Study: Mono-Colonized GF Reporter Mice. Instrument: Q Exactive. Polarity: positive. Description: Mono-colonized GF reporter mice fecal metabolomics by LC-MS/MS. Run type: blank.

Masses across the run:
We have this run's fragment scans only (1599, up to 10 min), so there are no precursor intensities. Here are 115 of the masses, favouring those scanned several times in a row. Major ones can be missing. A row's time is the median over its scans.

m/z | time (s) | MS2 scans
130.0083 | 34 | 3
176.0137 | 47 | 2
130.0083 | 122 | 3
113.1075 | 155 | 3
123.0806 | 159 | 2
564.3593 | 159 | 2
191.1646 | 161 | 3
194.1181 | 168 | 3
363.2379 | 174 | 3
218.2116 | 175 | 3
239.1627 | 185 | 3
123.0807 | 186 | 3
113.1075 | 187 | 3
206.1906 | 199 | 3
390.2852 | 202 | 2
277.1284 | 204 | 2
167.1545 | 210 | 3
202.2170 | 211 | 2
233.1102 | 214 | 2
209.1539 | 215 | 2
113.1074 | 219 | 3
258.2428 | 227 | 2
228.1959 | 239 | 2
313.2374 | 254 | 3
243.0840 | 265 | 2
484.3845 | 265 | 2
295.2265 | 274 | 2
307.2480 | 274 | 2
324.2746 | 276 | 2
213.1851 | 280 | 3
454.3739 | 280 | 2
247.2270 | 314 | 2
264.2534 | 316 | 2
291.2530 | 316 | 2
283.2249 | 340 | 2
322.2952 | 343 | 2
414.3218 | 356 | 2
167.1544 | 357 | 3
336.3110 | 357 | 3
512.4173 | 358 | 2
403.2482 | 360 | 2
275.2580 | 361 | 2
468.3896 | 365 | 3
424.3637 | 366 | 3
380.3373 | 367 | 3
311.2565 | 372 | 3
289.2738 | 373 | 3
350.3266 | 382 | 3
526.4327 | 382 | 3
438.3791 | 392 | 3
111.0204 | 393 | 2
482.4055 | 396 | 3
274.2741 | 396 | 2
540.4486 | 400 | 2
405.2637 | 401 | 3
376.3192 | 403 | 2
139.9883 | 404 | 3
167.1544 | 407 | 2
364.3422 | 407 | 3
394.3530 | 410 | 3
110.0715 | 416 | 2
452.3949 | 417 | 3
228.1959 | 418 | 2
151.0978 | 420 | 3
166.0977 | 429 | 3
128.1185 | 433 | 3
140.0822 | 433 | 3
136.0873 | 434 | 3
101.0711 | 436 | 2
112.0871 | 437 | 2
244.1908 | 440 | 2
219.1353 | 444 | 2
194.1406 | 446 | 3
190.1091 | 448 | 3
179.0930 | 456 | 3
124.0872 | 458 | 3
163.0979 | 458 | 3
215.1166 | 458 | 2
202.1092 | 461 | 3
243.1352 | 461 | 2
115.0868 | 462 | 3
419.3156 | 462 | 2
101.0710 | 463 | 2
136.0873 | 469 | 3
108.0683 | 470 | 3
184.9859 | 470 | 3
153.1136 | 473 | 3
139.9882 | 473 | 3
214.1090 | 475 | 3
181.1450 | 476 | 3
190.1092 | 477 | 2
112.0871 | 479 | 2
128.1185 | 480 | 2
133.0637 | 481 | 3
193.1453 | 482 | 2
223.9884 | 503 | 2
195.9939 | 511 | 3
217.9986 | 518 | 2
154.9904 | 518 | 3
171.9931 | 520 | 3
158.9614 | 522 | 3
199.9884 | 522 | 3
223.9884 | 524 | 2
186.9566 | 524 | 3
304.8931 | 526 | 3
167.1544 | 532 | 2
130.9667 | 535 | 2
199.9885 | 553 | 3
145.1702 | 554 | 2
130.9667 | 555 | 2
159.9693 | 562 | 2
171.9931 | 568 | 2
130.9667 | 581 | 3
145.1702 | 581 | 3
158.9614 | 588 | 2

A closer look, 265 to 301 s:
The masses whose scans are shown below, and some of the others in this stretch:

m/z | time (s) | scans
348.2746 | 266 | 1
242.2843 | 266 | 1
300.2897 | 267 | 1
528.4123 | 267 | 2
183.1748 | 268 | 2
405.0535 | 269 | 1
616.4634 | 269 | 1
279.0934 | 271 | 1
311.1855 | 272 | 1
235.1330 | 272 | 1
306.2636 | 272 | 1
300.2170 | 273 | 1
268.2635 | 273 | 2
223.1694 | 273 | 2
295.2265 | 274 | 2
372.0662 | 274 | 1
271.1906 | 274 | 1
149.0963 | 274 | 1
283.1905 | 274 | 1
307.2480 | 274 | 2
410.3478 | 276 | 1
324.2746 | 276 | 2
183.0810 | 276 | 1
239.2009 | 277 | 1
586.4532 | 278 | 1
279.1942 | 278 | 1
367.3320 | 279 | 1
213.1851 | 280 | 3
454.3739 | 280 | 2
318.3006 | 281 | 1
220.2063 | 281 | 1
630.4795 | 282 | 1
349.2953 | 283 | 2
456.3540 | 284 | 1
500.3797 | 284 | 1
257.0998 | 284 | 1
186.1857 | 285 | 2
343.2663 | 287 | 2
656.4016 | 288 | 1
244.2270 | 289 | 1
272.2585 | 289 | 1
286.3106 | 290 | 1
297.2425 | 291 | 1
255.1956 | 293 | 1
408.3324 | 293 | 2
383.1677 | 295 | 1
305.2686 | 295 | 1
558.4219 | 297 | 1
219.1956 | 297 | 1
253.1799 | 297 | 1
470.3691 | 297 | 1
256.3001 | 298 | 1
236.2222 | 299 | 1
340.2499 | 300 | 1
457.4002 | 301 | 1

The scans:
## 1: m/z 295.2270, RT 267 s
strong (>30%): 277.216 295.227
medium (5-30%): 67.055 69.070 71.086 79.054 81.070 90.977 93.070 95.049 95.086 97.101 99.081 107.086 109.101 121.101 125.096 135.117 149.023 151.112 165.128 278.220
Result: Composition C18H31O3+; not identified further. Estimated probability 1.00. Class: Fatty Acyls.
Peak assignments: m/z 295.227 C18H31O3+ precursor; m/z 277.216 C18H29O2+ (loss of H2O); m/z 165.128 C11H17O+; m/z 151.112 C10H15O+; m/z 135.117 C10H15+; m/z 125.096 C8H13O+; m/z 121.101 C9H13+; m/z 109.101 C8H13+; m/z 107.086 C8H11+; m/z 99.081 C6H11O+; m/z 97.101 C7H13+; m/z 95.086 C7H11+; m/z 95.049 C6H7O+; m/z 93.070 C7H9+; m/z 81.070 C6H9+; m/z 79.054 C6H7+; m/z 71.086 C5H11+; m/z 69.070 C5H9+; m/z 67.055 C5H7+

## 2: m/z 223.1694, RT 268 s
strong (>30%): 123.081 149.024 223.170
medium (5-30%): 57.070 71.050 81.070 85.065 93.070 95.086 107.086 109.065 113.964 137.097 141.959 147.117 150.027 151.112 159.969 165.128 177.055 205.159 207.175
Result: Likely formula C14H22O2 ([M+H]+, ion C14H23O2+). Estimated probability 0.76.
Peak assignments: m/z 223.170 C14H23O2+ precursor; m/z 205.159 C14H21O+ (loss of H2O); m/z 165.128 C11H17O+ (loss of C3H6O); m/z 151.112 C10H15O+ (loss of C4H8O); m/z 147.117 C11H15+ (loss of C3H8O2); m/z 137.097 C9H13O+ (loss of C5H10O); m/z 123.081 C8H11O+; m/z 109.065 C7H9O+; m/z 107.086 C8H11+; m/z 95.086 C7H11+; m/z 93.070 C7H9+; m/z 85.065 C5H9O+; m/z 81.070 C6H9+; m/z 71.050 C4H7O+; m/z 57.070 C4H9+

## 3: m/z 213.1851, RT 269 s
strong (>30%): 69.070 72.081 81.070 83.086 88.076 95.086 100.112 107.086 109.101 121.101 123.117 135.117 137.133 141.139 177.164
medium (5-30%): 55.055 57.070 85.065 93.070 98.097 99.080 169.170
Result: Mass differences fit 2 H2O to 177.164. Fragments with one fitting formula: 169.170 C10H21N2+, 141.139 C8H17N2+, 137.133 C10H17+, 123.117 C9H15+, 109.101 C8H13+, 99.080 C6H11O+, 95.086 C7H11+, 85.065 C5H9O+, 83.086 C6H11+, 81.070 C6H9+, 69.070 C5H9+, 57.070 C4H9+, 55.055 C4H7+.

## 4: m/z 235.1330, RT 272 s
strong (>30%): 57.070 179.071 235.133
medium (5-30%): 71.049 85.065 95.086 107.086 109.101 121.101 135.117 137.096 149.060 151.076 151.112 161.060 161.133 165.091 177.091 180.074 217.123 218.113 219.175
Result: Composition C14H19O3+; not identified further. Estimated probability 1.00.
Peak assignments: m/z 235.133 C14H19O3+ precursor; m/z 217.123 C14H17O2+ (loss of H2O); m/z 179.071 C10H11O3+ (loss of C4H8); m/z 177.091 C11H13O2+ (loss of C3H6O); m/z 165.091 C10H13O2+ (loss of C4H6O); m/z 161.133 C12H17+ (loss of C2H2O3); m/z 161.060 C10H9O2+ (loss of C4H10O); m/z 151.112 C10H15O+ (loss of C4H4O2); m/z 151.076 C9H11O2+ (loss of C5H8O); m/z 149.060 C9H9O2+ (loss of C5H10O); m/z 137.096 C9H13O+ (loss of C5H6O2); m/z 135.117 C10H15+; m/z 121.101 C9H13+; m/z 109.101 C8H13+; m/z 107.086 C8H11+; m/z 95.086 C7H11+; m/z 85.065 C5H9O+; m/z 71.049 C4H7O+; m/z 57.070 C4H9+

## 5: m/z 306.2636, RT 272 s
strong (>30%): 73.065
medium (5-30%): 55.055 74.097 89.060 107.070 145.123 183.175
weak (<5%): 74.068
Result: Ion formula probably C16H36NO4+. Estimated probability 0.51.
Peak assignments: m/z 145.123 C8H17O2+; m/z 107.070 C4H11O3+; m/z 74.097 C4H12N+; m/z 73.065 C4H9O+; m/z 55.055 C4H7+

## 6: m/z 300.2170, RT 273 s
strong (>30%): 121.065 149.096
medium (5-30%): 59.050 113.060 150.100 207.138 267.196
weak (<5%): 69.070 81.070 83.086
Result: Composition C16H30NO4+; not identified further. Estimated probability 1.00.
Peak assignments: m/z 207.138 C13H19O2+; m/z 149.096 C10H13O+; m/z 121.065 C8H9O+; m/z 113.060 C6H9O2+; m/z 83.086 C6H11+; m/z 81.070 C6H9+; m/z 69.070 C5H9+; m/z 59.050 C3H7O+

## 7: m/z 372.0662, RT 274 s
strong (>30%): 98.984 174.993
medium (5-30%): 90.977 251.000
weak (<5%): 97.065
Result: Likely inorganic or metal-containing ion. Estimated probability 0.80.

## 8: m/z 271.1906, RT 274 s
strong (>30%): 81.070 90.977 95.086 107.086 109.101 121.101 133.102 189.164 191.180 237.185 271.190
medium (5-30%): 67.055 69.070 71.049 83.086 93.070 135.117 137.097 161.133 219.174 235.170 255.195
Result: Composition C15H27O4+; not identified further. Estimated probability 0.99.
Peak assignments: m/z 271.190 C15H27O4+ precursor; m/z 235.170 C15H23O2+ (loss of 2 H2O); m/z 191.180 C14H23+ (loss of CH4O4); m/z 189.164 C14H21+; m/z 161.133 C12H17+; m/z 137.097 C9H13O+; m/z 135.117 C10H15+; m/z 133.102 C10H13+; m/z 121.101 C9H13+; m/z 109.101 C8H13+; m/z 107.086 C8H11+; m/z 95.086 C7H11+; m/z 93.070 C7H9+; m/z 83.086 C6H11+; m/z 81.070 C6H9+; m/z 71.049 C4H7O+; m/z 69.070 C5H9+; m/z 67.055 C5H7+

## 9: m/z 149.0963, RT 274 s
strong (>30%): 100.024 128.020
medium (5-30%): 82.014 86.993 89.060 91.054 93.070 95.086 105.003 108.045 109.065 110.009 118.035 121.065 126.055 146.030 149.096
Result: Ion formula probably C10H13O+. Some main peaks are unassigned, so the spectrum may be mixed.

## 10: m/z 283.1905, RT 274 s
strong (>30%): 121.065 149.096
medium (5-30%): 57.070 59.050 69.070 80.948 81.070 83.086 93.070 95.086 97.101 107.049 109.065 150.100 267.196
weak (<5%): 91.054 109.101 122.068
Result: Likely formula C16H26O4 ([M+H]+, ion C16H27O4+). Estimated probability 0.90.
Peak assignments: m/z 149.096 C10H13O+; m/z 121.065 C8H9O+; m/z 109.101 C8H13+; m/z 109.065 C7H9O+; m/z 107.049 C7H7O+; m/z 97.101 C7H13+; m/z 95.086 C7H11+; m/z 93.070 C7H9+; m/z 91.054 C7H7+; m/z 83.086 C6H11+; m/z 81.070 C6H9+; m/z 69.070 C5H9+; m/z 59.050 C3H7O+; m/z 57.070 C4H9+

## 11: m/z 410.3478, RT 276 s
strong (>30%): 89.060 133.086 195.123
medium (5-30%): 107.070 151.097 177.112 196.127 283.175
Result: Likely formula C21H44O6 ([M+NH4]+, ion C21H48NO6+). Estimated probability 0.82.
Peak assignments: m/z 195.123 C8H19O5+; m/z 151.097 C6H15O4+; m/z 107.070 C4H11O3+

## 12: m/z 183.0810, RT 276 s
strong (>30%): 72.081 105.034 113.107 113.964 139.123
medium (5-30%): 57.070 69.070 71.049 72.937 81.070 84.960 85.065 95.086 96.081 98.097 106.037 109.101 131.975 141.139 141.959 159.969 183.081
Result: Composition C13H11O+; not identified further. This scan alone may not settle the call. Some main peaks are unassigned, so the spectrum may be mixed.

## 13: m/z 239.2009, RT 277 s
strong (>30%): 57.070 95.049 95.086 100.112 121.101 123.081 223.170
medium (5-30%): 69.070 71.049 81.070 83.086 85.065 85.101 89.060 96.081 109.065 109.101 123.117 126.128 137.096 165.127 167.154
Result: Likely formula C15H26O2 ([M+H]+, ion C15H27O2+). Estimated probability 0.85.
Peak assignments: m/z 223.170 C14H23O2+ (loss of CH4); m/z 165.127 C11H17O+ (loss of C4H10O); m/z 137.096 C9H13O+; m/z 123.117 C9H15+; m/z 123.081 C8H11O+; m/z 121.101 C9H13+; m/z 109.101 C8H13+; m/z 109.065 C7H9O+; m/z 95.086 C7H11+; m/z 95.049 C6H7O+; m/z 85.101 C6H13+; m/z 85.065 C5H9O+; m/z 83.086 C6H11+; m/z 81.070 C6H9+; m/z 71.049 C4H7O+; m/z 69.070 C5H9+; m/z 57.070 C4H9+

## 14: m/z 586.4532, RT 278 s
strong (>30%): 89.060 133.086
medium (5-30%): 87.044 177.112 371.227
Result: Likely formula C29H60O10 ([M+NH4]+, ion C29H64NO10+). Estimated probability 0.81.
Peak assignments: m/z 371.227 C16H35O9+; m/z 177.112 C8H17O4+; m/z 133.086 C6H13O3+; m/z 89.060 C4H9O2+; m/z 87.044 C4H7O2+

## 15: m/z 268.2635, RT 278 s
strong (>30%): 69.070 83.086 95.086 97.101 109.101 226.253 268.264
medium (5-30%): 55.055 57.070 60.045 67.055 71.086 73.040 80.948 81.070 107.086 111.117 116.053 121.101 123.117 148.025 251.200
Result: Composition C17H34NO+; not identified further. Estimated probability 0.99.
Peak assignments: m/z 268.264 C17H34NO+ precursor; m/z 226.253 C15H32N+ (loss of C2H2O); m/z 123.117 C9H15+; m/z 121.101 C9H13+; m/z 111.117 C8H15+; m/z 109.101 C8H13+; m/z 107.086 C8H11+; m/z 97.101 C7H13+; m/z 95.086 C7H11+; m/z 83.086 C6H11+; m/z 81.070 C6H9+; m/z 71.086 C5H11+; m/z 69.070 C5H9+; m/z 67.055 C5H7+; m/z 60.045 C2H6NO+; m/z 57.070 C4H9+; m/z 55.055 C4H7+

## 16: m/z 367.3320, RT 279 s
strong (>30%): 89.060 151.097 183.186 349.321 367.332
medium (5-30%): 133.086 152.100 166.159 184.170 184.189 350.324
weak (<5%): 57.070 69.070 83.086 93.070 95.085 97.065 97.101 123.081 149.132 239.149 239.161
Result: Likely formula C22H42N2O2 ([M+H]+, ion C22H43N2O2+). Estimated probability 0.83.
Candidates for C22H42N2O2 [M+H]+, with the chance of each: 1,13-diazacyclotetracosane-2,14-dione, O=C1CCCCCCCCCCNC(=O)CCCCCCCCCCN1, p=49%; something else, p=51%
Peak assignments: m/z 367.332 C22H43N2O2+ precursor; m/z 349.321 C22H41N2O+ (loss of H2O); m/z 184.170 C11H22NO+; m/z 183.186 C11H23N2+; m/z 166.159 C11H20N+; m/z 149.132 C11H17+; m/z 123.081 C8H11O+; m/z 97.101 C7H13+; m/z 97.065 C6H9O+; m/z 95.085 C7H11+; m/z 93.070 C7H9+; m/z 83.086 C6H11+; m/z 69.070 C5H9+; m/z 57.070 C4H9+

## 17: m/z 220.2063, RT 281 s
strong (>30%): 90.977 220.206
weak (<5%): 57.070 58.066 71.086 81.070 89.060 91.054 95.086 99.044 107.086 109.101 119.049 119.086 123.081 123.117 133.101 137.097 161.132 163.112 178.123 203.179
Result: Ion formula probably C15H26N+.

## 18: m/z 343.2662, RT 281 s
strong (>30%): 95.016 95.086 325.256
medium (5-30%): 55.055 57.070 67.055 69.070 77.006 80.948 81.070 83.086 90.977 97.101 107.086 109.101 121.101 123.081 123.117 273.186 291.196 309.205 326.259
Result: Ion formula probably C20H39O2S+. Estimated probability 0.62.
Candidates for C20H38O2S [M+H]+, with the chance of each: CCCCCC=CCC=CCCCCCCCCS(=O)CCO (in silico), p=16%; something else, p=84%
Peak assignments: m/z 325.256 C20H37OS+ (loss of H2O); m/z 123.117 C9H15+; m/z 123.081 C8H11O+; m/z 121.101 C9H13+; m/z 109.101 C8H13+; m/z 107.086 C8H11+; m/z 97.101 C7H13+; m/z 95.086 C7H11+; m/z 95.016 C2H7O2S+; m/z 83.086 C6H11+; m/z 81.070 C6H9+; m/z 77.006 C2H5OS+; m/z 69.070 C5H9+; m/z 67.055 C5H7+; m/z 57.070 C4H9+; m/z 55.055 C4H7+

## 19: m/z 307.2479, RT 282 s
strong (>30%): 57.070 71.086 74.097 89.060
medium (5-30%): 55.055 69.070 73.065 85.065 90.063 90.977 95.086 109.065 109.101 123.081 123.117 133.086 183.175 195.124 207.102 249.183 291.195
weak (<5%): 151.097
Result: Likely formula C16H34O5 ([M+H]+, ion C16H35O5+). Estimated probability 0.83. Class: Organooxygen compounds.
Candidates for C16H34O5 [M+H]+, with the chance of each: CCCCCCCCOCCOCCOCCOCCO, p=48%; something else, p=52%
Peak assignments: m/z 195.124 C8H19O5+; m/z 151.097 C6H15O4+; m/z 133.086 C6H13O3+; m/z 123.117 C9H15+; m/z 123.081 C8H11O+; m/z 109.101 C8H13+; m/z 109.065 C7H9O+; m/z 95.086 C7H11+; m/z 89.060 C4H9O2+; m/z 85.065 C5H9O+; m/z 73.065 C4H9O+; m/z 71.086 C5H11+; m/z 69.070 C5H9+; m/z 57.070 C4H9+; m/z 55.055 C4H7+

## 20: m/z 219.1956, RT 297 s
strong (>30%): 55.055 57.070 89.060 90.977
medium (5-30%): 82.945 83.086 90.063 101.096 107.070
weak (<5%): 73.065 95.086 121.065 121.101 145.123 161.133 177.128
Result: Tentatively 1-[2-(2-butoxyethoxy)ethoxy]butane, CCCCOCCOCCOCCCC (C12H26O3, [M+H]+). Estimated probability 0.69. Class: Organooxygen compounds.
Candidates for C12H26O3 [M+H]+, with the chance of each: 1-[2-(2-butoxyethoxy)ethoxy]butane, CCCCOCCOCCOCCCC, p=69%; something else, p=31%
Peak assignments: m/z 145.123 C8H17O2+ (loss of C4H10O); m/z 121.101 C9H13+; m/z 107.070 C4H11O3+; m/z 101.096 C6H13O+; m/z 95.086 C7H11+; m/z 83.086 C6H11+; m/z 73.065 C4H9O+; m/z 57.070 C4H9+; m/z 55.055 C4H7+

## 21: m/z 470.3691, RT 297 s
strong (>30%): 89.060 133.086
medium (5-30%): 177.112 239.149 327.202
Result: Tentatively CCCCCCCCCOCCOCCOCCOCCOCCOCCOCCO (C23H48O8, [M+NH4]+). Estimated probability 0.58. Class: Organooxygen compounds.
Candidates for C23H48O8 [M+NH4]+, with the chance of each: CCCCCCCCCOCCOCCOCCOCCOCCOCCOCCO, p=58%; something else, p=42%
Peak assignments: m/z 327.202 C14H31O8+; m/z 239.149 C10H23O6+; m/z 177.112 C8H17O4+; m/z 133.086 C6H13O3+; m/z 89.060 C4H9O2+

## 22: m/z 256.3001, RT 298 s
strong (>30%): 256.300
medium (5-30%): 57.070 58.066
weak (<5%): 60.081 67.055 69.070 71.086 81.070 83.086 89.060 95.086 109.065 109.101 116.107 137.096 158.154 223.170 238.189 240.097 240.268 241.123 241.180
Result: Composition C17H38N+; not identified further.

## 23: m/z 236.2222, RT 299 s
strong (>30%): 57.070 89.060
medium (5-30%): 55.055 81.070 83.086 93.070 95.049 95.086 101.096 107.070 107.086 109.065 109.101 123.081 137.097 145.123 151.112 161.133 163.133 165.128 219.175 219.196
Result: Comes out with scan 20, and the two masses fit one molecule, C12H26O3, as [M+H]+ there and [M+NH4]+ here. Likely 1-[2-(2-butoxyethoxy)ethoxy]butane, CCCCOCCOCCOCCCC (C12H26O3, [M+NH4]+). Estimated probability 0.73. Class: Organooxygen compounds.
Candidates for C12H26O3 [M+NH4]+, with the chance of each: 1-[2-(2-butoxyethoxy)ethoxy]butane, CCCCOCCOCCOCCCC, p=73%; something else, p=27%
Peak assignments: m/z 219.196 C12H27O3+ (loss of NH3); m/z 163.133 C8H19O3+ (piece *OCCOCCOCCCC); m/z 109.101 C8H13+; m/z 107.086 C8H11+; m/z 107.070 C4H11O3+; m/z 101.096 C6H13O+ (piece *CCOCCCC); m/z 95.086 C7H11+; m/z 93.070 C7H9+; m/z 83.086 C6H11+; m/z 81.070 C6H9+; m/z 57.070 C4H9+ (piece *CCCC); m/z 55.055 C4H7+

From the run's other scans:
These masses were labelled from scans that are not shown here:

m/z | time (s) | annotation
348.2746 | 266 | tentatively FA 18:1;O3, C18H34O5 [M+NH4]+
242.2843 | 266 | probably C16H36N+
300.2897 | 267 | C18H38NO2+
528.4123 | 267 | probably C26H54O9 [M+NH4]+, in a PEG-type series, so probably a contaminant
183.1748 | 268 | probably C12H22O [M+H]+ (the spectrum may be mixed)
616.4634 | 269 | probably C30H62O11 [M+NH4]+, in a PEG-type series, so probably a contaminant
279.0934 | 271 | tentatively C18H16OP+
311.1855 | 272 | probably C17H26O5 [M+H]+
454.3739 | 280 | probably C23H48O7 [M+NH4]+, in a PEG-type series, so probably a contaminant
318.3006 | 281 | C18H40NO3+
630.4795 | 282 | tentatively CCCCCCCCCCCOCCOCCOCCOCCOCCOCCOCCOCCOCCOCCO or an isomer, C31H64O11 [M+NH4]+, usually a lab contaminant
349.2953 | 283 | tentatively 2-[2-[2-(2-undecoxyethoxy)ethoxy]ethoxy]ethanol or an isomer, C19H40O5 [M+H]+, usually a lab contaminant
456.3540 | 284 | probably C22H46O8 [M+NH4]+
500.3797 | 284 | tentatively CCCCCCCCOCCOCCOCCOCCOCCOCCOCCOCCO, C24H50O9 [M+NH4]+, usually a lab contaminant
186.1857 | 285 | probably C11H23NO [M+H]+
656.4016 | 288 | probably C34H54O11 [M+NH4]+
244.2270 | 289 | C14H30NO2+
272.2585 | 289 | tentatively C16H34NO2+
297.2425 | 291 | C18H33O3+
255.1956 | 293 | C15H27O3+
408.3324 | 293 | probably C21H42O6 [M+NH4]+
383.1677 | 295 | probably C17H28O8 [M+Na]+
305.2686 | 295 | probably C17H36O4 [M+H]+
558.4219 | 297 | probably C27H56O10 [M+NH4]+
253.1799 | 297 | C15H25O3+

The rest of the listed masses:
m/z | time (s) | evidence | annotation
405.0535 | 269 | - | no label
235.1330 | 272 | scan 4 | C14H19O3+
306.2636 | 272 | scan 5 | tentatively C16H36NO4+
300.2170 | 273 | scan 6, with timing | probably [M+NH4]+ of the molecule that gives 283.1905 (C16H26O4)
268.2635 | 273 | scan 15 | C17H34NO+
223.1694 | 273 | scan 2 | probably C14H22O2 [M+H]+
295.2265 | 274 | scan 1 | C18H31O3+
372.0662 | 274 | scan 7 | probably an inorganic or metal-containing ion
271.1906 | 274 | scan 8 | C15H27O4+
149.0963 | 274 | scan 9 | tentatively C10H13O+ (the spectrum may be mixed)
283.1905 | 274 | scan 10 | probably C16H26O4 [M+H]+
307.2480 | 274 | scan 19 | probably C16H34O5 [M+H]+
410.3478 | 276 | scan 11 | probably C21H44O6 [M+NH4]+, in a PEG-type series, so probably a contaminant
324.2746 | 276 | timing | probably [M+NH4]+ of the molecule that gives 307.2480 (C16H34O5)
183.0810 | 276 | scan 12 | probably C13H11O+ (the spectrum may be mixed)
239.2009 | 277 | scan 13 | probably C15H26O2 [M+H]+
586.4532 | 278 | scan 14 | probably C29H60O10 [M+NH4]+, in a PEG-type series, so probably a contaminant
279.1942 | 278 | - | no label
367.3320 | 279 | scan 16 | probably C22H42N2O2 [M+H]+
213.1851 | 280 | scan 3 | no label
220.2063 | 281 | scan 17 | tentatively C15H26N+
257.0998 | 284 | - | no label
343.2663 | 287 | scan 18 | tentatively C20H39O2S+
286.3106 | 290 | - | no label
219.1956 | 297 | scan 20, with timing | probably [M+H]+ of the molecule that gives 236.2222 (likely 1-[2-(2-butoxyethoxy)ethoxy]butane), usually a lab contaminant
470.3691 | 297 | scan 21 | tentatively CCCCCCCCCOCCOCCOCCOCCOCCOCCOCCO, C23H48O8 [M+NH4]+, usually a lab contaminant
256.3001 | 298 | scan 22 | probably C17H38N+
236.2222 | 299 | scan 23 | likely 1-[2-(2-butoxyethoxy)ethoxy]butane, C12H26O3 [M+NH4]+, usually a lab contaminant
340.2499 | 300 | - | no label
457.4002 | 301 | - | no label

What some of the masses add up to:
- At 274 s, 2 masses probably come from one molecule, C16H26O4: 283.1905 [M+H]+ and 300.2170 [M+NH4]+.
- At 274 s, 2 masses probably come from one molecule, C16H34O5: 307.2480 [M+H]+ and 324.2746 [M+NH4]+.
- At 299 s, 2 masses probably come from one molecule, likely 1-[2-(2-butoxyethoxy)ethoxy]butane (C12H26O3), usually a lab contaminant: 236.2222 [M+NH4]+ and 219.1956 [M+H]+.